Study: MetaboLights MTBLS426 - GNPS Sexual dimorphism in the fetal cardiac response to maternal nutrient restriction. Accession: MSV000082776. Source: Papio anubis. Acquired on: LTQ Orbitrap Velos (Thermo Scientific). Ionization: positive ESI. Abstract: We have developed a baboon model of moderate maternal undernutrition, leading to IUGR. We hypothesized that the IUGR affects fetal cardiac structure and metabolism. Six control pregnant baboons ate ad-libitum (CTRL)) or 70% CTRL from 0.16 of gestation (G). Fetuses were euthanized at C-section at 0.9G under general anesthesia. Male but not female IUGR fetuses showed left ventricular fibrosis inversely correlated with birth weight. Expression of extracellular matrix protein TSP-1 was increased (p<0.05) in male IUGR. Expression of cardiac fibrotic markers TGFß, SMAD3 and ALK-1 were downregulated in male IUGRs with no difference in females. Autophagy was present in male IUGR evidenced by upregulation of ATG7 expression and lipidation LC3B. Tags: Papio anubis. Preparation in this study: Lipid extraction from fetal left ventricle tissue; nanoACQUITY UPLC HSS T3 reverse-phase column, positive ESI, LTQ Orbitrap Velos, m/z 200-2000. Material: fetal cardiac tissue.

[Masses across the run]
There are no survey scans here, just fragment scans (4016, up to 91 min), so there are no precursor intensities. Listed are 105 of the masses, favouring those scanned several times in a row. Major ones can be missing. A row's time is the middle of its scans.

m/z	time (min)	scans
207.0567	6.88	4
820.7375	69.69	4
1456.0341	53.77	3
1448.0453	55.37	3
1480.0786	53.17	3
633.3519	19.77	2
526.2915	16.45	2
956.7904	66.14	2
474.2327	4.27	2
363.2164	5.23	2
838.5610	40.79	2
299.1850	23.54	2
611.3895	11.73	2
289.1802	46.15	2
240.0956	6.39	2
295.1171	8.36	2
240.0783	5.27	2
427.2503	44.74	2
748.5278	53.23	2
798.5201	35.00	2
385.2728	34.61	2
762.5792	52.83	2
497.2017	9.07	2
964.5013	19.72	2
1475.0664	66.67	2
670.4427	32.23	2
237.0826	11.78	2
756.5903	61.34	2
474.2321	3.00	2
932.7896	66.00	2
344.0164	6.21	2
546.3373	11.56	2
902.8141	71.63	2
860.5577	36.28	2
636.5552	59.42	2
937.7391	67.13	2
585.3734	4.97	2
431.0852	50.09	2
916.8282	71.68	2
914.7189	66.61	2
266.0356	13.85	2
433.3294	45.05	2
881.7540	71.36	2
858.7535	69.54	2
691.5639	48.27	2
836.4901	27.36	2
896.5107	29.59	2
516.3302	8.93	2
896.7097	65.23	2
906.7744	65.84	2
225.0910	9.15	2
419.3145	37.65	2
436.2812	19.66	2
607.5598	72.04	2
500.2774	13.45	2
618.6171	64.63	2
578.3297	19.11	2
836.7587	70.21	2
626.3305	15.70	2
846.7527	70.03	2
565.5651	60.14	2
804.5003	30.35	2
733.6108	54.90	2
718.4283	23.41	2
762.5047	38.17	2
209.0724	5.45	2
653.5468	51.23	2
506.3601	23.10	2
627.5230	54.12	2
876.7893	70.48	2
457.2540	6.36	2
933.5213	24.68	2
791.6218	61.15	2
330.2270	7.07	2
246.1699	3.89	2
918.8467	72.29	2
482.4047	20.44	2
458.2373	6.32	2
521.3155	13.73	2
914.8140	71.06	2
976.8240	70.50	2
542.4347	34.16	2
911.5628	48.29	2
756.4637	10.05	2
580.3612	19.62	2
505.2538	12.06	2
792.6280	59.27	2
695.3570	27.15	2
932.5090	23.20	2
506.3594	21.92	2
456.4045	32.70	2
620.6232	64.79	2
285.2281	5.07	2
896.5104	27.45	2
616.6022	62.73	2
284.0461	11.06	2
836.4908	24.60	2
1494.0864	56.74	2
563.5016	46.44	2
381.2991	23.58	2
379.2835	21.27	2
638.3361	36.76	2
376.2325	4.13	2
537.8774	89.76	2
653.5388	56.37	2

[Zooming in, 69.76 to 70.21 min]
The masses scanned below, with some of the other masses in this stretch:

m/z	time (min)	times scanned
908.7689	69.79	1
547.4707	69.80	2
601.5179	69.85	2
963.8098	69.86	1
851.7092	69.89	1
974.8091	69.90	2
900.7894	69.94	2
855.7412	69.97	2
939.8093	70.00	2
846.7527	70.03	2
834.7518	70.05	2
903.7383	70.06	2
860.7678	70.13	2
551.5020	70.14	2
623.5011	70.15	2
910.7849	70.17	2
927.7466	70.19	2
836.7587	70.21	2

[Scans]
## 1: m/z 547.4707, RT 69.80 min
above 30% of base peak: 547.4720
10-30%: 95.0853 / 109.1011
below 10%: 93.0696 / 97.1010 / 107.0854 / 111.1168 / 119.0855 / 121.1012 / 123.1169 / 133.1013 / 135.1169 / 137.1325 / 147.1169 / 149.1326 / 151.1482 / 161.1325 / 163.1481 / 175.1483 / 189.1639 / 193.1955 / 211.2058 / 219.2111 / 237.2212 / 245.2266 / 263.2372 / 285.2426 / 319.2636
C35H63O4+; most likely C35H64O5 as [M+H-H2O]+. No structure assigned. (p = 0.90). Class: Glycerolipids.
Peaks:
  m/z 93.0696 C7H9+
  m/z 95.0853 C7H11+
  m/z 97.1010 C7H13+
  m/z 107.0854 C8H11+
  m/z 109.1011 C8H13+
  m/z 111.1168 C8H15+
  m/z 119.0855 C9H11+
  m/z 121.1012 C9H13+
  m/z 123.1169 C9H15+
  m/z 133.1013 C10H13+
  m/z 135.1169 C10H15+
  m/z 137.1325 C10H17+
  m/z 147.1169 C11H15+
  m/z 149.1326 C11H17+
  m/z 151.1482 C11H19+
  m/z 161.1325 C12H17+
  m/z 163.1481 C12H19+
  m/z 175.1483 C13H19+
  m/z 189.1639 C14H21+
  m/z 193.1955 C14H25+
  m/z 211.2058 C14H27O+
  m/z 219.2111 C16H27+
  m/z 237.2212 C16H29O+
  m/z 245.2266 C18H29+
  m/z 263.2372 C18H31O+
  m/z 285.2426 C17H33O3+
  m/z 319.2636 C21H35O2+
  m/z 547.4720 C35H63O4+ precursor

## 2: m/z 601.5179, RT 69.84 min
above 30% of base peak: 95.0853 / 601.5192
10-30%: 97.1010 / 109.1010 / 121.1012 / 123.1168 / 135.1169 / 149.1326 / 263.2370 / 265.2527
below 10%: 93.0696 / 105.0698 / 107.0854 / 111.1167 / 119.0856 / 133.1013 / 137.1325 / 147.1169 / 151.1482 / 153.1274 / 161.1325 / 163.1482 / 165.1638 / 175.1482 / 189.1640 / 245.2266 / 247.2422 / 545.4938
C39H69O4+; most likely C39H70O5 as [M+H-H2O]+. No structure assigned. (p = 0.85).
Peaks:
  m/z 93.0696 C7H9+
  m/z 95.0853 C7H11+
  m/z 97.1010 C7H13+
  m/z 105.0698 C8H9+
  m/z 107.0854 C8H11+
  m/z 109.1010 C8H13+
  m/z 111.1167 C8H15+
  m/z 119.0856 C9H11+
  m/z 121.1012 C9H13+
  m/z 123.1168 C9H15+
  m/z 133.1013 C10H13+
  m/z 135.1169 C10H15+
  m/z 137.1325 C10H17+
  m/z 147.1169 C11H15+
  m/z 149.1326 C11H17+
  m/z 151.1482 C11H19+
  m/z 153.1274 C10H17O+
  m/z 161.1325 C12H17+
  m/z 163.1482 C12H19+
  m/z 165.1638 C12H21+
  m/z 175.1482 C13H19+
  m/z 189.1640 C14H21+
  m/z 245.2266 C18H29+
  m/z 247.2422 C18H31+
  m/z 263.2370 C18H31O+
  m/z 265.2527 C18H33O+
  m/z 545.4938 C36H65O3+ (C3H4O lost)
  m/z 601.5192 C39H69O4+ precursor

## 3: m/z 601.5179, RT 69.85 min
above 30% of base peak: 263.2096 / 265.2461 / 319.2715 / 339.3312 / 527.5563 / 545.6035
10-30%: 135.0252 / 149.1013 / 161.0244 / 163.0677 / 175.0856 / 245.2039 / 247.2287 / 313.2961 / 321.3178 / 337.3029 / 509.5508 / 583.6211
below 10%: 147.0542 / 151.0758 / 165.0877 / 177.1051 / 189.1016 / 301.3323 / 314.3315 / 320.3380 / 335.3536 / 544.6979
Best ion formula, uncertain: C39H69O4+. A better scan would help confirm this. Much of the strong signal is not assigned to this ion.

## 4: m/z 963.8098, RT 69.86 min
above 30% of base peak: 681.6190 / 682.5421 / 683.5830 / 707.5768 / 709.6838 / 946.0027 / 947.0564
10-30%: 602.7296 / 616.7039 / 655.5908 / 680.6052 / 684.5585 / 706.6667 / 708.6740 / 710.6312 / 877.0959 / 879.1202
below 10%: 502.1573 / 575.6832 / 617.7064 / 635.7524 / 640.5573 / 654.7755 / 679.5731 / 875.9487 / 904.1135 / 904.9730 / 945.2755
Best ion formula, uncertain: C61H107N2O6+. This ion alone may not settle the call. (p = 0.71).
Peaks:
  m/z 681.6190 C46H81O3+
  m/z 682.5421 C43H72NO5+
  m/z 683.5830 C44H77NO4+•
  m/z 684.5585 C43H74NO5+
  m/z 706.6667 C45H88NO4+
  m/z 710.6312 C43H84NO6+

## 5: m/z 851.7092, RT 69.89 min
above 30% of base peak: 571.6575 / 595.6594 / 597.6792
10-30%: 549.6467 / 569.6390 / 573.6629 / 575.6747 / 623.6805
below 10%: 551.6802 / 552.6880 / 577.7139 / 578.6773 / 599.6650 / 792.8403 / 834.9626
Best ion formula, uncertain: C53H96NaO6+. A better scan would help confirm this.

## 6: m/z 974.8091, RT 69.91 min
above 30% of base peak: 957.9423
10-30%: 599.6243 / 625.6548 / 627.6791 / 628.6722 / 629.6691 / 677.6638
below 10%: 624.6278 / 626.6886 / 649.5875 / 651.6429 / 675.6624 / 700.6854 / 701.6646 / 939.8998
Best ion formula, uncertain: C63H106NO6+. The selected precursor is its M+2 isotope peak.

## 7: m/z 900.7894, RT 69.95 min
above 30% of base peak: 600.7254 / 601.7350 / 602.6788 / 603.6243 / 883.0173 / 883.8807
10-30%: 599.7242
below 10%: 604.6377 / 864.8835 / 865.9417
Best ion formula, uncertain: C57H104NO6+. The selected precursor is its M+2 isotope peak.

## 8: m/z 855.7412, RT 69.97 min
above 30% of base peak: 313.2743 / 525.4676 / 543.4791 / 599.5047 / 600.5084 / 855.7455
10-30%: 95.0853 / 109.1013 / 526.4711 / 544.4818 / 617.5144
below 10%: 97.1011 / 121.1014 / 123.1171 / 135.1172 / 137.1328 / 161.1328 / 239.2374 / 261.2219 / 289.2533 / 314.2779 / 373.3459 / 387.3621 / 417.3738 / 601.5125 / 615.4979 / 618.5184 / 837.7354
C55H99O6+; most likely C55H98O6 as [M+H]+. No structure assigned. (p = 0.91).
Peaks:
  m/z 95.0853 C7H11+
  m/z 97.1011 C7H13+
  m/z 109.1013 C8H13+
  m/z 121.1014 C9H13+
  m/z 123.1171 C9H15+
  m/z 135.1172 C10H15+
  m/z 137.1328 C10H17+
  m/z 161.1328 C12H17+
  m/z 239.2374 C16H31O+
  m/z 261.2219 C18H29O+
  m/z 289.2533 C20H33O+
  m/z 313.2743 C19H37O3+
  m/z 373.3459 C26H45O+
  m/z 387.3621 C27H47O+
  m/z 417.3738 C28H49O2+
  m/z 525.4676 C36H61O2+
  m/z 543.4791 C36H63O3+
  m/z 599.5047 C39H67O4+
  m/z 600.5084 C39H68O4+•
  m/z 615.4979 C39H67O5+
  m/z 617.5144 C39H69O5+
  m/z 837.7354 C55H97O5+ (H2O lost)
  m/z 855.7455 C55H99O6+ precursor

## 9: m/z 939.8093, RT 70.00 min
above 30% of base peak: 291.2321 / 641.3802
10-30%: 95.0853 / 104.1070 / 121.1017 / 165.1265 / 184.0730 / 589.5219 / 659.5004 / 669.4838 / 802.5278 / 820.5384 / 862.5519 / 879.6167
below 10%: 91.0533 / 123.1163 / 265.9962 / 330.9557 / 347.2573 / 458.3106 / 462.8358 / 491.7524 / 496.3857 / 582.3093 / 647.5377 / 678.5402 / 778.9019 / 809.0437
Best ion formula, uncertain: C59H107N2O6+. This ion alone may not settle the call. (p = 0.81).
Peaks:
  m/z 91.0533 C7H7+
  m/z 95.0853 C7H11+
  m/z 104.1070 C5H14NO+
  m/z 121.1017 C9H13+
  m/z 123.1163 C9H15+
  m/z 165.1265 C11H17O+
  m/z 291.2321 C19H31O2+
  m/z 347.2573 C22H35O3+
  m/z 647.5377 C39H71N2O5+
  m/z 659.5004 C39H67N2O6+

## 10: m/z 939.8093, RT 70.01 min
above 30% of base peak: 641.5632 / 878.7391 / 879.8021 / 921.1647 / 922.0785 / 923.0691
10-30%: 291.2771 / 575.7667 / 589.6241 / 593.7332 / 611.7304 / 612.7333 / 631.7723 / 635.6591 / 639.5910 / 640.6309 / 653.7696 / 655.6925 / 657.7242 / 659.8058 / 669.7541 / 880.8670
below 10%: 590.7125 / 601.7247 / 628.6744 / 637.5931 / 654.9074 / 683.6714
Best ion formula, uncertain: C59H107N2O6+. This ion alone may not settle the call.

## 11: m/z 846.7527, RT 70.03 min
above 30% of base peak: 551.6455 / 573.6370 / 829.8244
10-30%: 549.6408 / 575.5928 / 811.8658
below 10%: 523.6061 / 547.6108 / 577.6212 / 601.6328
Best ion formula, uncertain: C53H100NO6+.

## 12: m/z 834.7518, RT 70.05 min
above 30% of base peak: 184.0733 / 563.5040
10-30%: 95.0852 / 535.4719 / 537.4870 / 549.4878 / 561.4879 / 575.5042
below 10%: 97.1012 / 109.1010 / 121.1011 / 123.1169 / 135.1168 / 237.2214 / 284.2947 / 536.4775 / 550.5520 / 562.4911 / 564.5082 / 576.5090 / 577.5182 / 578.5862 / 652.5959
[M+NH4]+ of TG 49:2, C52H96O6 (rule-based lipid annotation). Sum composition; the individual chains are not resolved.
Peaks:
  m/z 95.0852 C7H11+
  m/z 97.1012 C7H13+
  m/z 109.1010 C8H13+
  m/z 121.1011 C9H13+
  m/z 123.1169 C9H15+
  m/z 135.1168 C10H15+
  m/z 237.2214 C16H29O+
  m/z 284.2947 C18H38NO+
  m/z 535.4719 C34H63O4+
  m/z 537.4870 C34H65O4+
  m/z 549.4878 C35H65O4+
  m/z 550.5520 C36H72NO2+
  m/z 561.4879 C36H65O4+
  m/z 563.5040 C36H67O4+
  m/z 575.5042 C37H67O4+
  m/z 577.5182 C37H69O4+
  m/z 578.5862 C38H76NO2+

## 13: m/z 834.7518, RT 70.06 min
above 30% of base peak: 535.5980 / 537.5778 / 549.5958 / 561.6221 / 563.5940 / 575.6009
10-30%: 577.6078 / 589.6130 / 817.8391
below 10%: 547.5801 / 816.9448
Ion formula C52H100NO6+; adduct and structure open. A better scan would help confirm this.

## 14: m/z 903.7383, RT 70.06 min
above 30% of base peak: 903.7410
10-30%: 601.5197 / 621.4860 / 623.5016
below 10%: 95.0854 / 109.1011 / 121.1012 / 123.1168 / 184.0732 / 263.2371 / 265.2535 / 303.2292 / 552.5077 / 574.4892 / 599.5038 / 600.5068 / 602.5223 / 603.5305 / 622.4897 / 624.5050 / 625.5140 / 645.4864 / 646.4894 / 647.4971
C57H100NaO6+; most likely C57H100O6 as [M+Na]+. No structure assigned. (p = 0.93).
Peaks:
  m/z 95.0854 C7H11+
  m/z 109.1011 C8H13+
  m/z 121.1012 C9H13+
  m/z 123.1168 C9H15+
  m/z 263.2371 C18H31O+
  m/z 265.2535 C18H33O+
  m/z 303.2292 C18H32NaO2+
  m/z 603.5305 C37H72NaO4+
  m/z 625.5140 C39H70NaO4+
  m/z 645.4864 C41H66NaO4+
  m/z 646.4894 C41H67NaO4+•
  m/z 647.4971 C41H68NaO4+
  m/z 903.7410 C57H100NaO6+ precursor

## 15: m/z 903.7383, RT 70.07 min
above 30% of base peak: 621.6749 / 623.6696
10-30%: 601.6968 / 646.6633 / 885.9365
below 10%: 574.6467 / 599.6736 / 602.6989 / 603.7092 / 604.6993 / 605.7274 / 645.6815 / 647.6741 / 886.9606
C57H100NaO6+; most likely C57H100O6 as [M+Na]+. No structure assigned. A better scan would help confirm this. (p = 0.89).
Peaks:
  m/z 623.6696 C42H87O2+

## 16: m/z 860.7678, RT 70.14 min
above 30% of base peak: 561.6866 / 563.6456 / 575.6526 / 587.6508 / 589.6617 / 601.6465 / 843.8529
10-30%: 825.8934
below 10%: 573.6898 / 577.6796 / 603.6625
Best ion formula, uncertain: C54H102NO6+.

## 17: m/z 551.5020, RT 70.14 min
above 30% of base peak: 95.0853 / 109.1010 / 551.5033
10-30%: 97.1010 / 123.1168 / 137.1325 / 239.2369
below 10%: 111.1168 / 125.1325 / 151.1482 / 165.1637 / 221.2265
Ion formula C35H67O4+; adduct and structure open. (p = 1.00).
Peaks:
  m/z 95.0853 C7H11+
  m/z 97.1010 C7H13+
  m/z 109.1010 C8H13+
  m/z 111.1168 C8H15+
  m/z 123.1168 C9H15+
  m/z 125.1325 C9H17+
  m/z 137.1325 C10H17+
  m/z 151.1482 C11H19+
  m/z 165.1637 C12H21+
  m/z 221.2265 C16H29+
  m/z 239.2369 C16H31O+
  m/z 551.5033 C35H67O4+ precursor

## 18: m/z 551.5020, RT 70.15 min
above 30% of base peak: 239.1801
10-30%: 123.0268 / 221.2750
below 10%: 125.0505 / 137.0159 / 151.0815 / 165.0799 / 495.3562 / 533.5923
Ion formula C35H67O4+; adduct and structure open. (p = 0.98). Class: Glycerolipids. A better scan would help confirm this.
Peaks:
  m/z 239.1801 C18H23+

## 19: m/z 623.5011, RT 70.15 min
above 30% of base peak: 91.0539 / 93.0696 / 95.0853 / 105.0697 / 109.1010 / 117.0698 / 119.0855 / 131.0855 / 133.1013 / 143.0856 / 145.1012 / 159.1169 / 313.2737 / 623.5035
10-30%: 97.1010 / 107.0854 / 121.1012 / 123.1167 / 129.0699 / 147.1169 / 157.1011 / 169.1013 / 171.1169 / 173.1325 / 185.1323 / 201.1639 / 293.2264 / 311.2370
Ion formula C41H67O4+; adduct and structure open. (p = 0.98). Class: Glycerolipids.
Peaks:
  m/z 91.0539 C7H7+
  m/z 93.0696 C7H9+
  m/z 95.0853 C7H11+
  m/z 97.1010 C7H13+
  m/z 105.0697 C8H9+
  m/z 107.0854 C8H11+
  m/z 109.1010 C8H13+
  m/z 117.0698 C9H9+
  m/z 119.0855 C9H11+
  m/z 121.1012 C9H13+
  m/z 123.1167 C9H15+
  m/z 129.0699 C10H9+
  m/z 131.0855 C10H11+
  m/z 133.1013 C10H13+
  m/z 143.0856 C11H11+
  m/z 145.1012 C11H13+
  m/z 147.1169 C11H15+
  m/z 157.1011 C12H13+
  m/z 159.1169 C12H15+
  m/z 169.1013 C13H13+
  m/z 171.1169 C13H15+
  m/z 173.1325 C13H17+
  m/z 185.1323 C14H17+
  m/z 201.1639 C15H21+
  m/z 293.2264 C22H29+
  m/z 311.2370 C22H31O+
  m/z 313.2737 C19H37O3+
  m/z 623.5035 C41H67O4+ precursor

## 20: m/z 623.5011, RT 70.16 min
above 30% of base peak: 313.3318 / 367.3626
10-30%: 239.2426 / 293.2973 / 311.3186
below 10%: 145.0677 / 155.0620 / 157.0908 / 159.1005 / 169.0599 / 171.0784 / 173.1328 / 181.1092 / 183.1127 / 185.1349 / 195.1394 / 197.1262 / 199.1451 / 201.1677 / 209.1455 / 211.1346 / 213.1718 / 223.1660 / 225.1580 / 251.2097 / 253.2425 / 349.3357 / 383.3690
Ion formula C41H67O4+; adduct and structure open. A better scan would help confirm this. Much of the strong signal is not assigned to this ion.

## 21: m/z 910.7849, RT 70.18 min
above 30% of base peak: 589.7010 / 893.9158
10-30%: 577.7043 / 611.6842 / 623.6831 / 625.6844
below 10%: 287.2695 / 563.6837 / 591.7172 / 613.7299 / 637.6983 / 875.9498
Best ion formula, uncertain: C58H104NO6+.

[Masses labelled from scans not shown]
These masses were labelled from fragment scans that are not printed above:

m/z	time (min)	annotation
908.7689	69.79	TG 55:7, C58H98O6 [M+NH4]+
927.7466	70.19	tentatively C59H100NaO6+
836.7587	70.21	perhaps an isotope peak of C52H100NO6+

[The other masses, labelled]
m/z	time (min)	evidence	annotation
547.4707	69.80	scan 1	probably C35H64O5 [M+H-H2O]+
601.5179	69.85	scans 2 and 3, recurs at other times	probably C39H70O5 [M+H-H2O]+ (perhaps background, or a peak's tail)
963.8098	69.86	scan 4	tentatively C61H107N2O6+
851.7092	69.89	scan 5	tentatively C53H96NaO6+
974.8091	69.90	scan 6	perhaps an isotope peak of C63H106NO6+
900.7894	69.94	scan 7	perhaps an isotope peak of C57H104NO6+
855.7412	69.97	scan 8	probably C55H98O6 [M+H]+
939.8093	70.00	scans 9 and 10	tentatively C59H107N2O6+
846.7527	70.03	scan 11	tentatively C53H100NO6+
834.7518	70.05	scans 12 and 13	TG 49:2, C52H96O6 [M+NH4]+
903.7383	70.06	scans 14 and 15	probably C57H100O6 [M+Na]+
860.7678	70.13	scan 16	tentatively C54H102NO6+
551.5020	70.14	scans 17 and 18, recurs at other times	C35H67O4+ (perhaps background, or a peak's tail)
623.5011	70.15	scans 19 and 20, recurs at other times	C41H67O4+ (perhaps background, or a peak's tail)
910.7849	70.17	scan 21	tentatively C58H104NO6+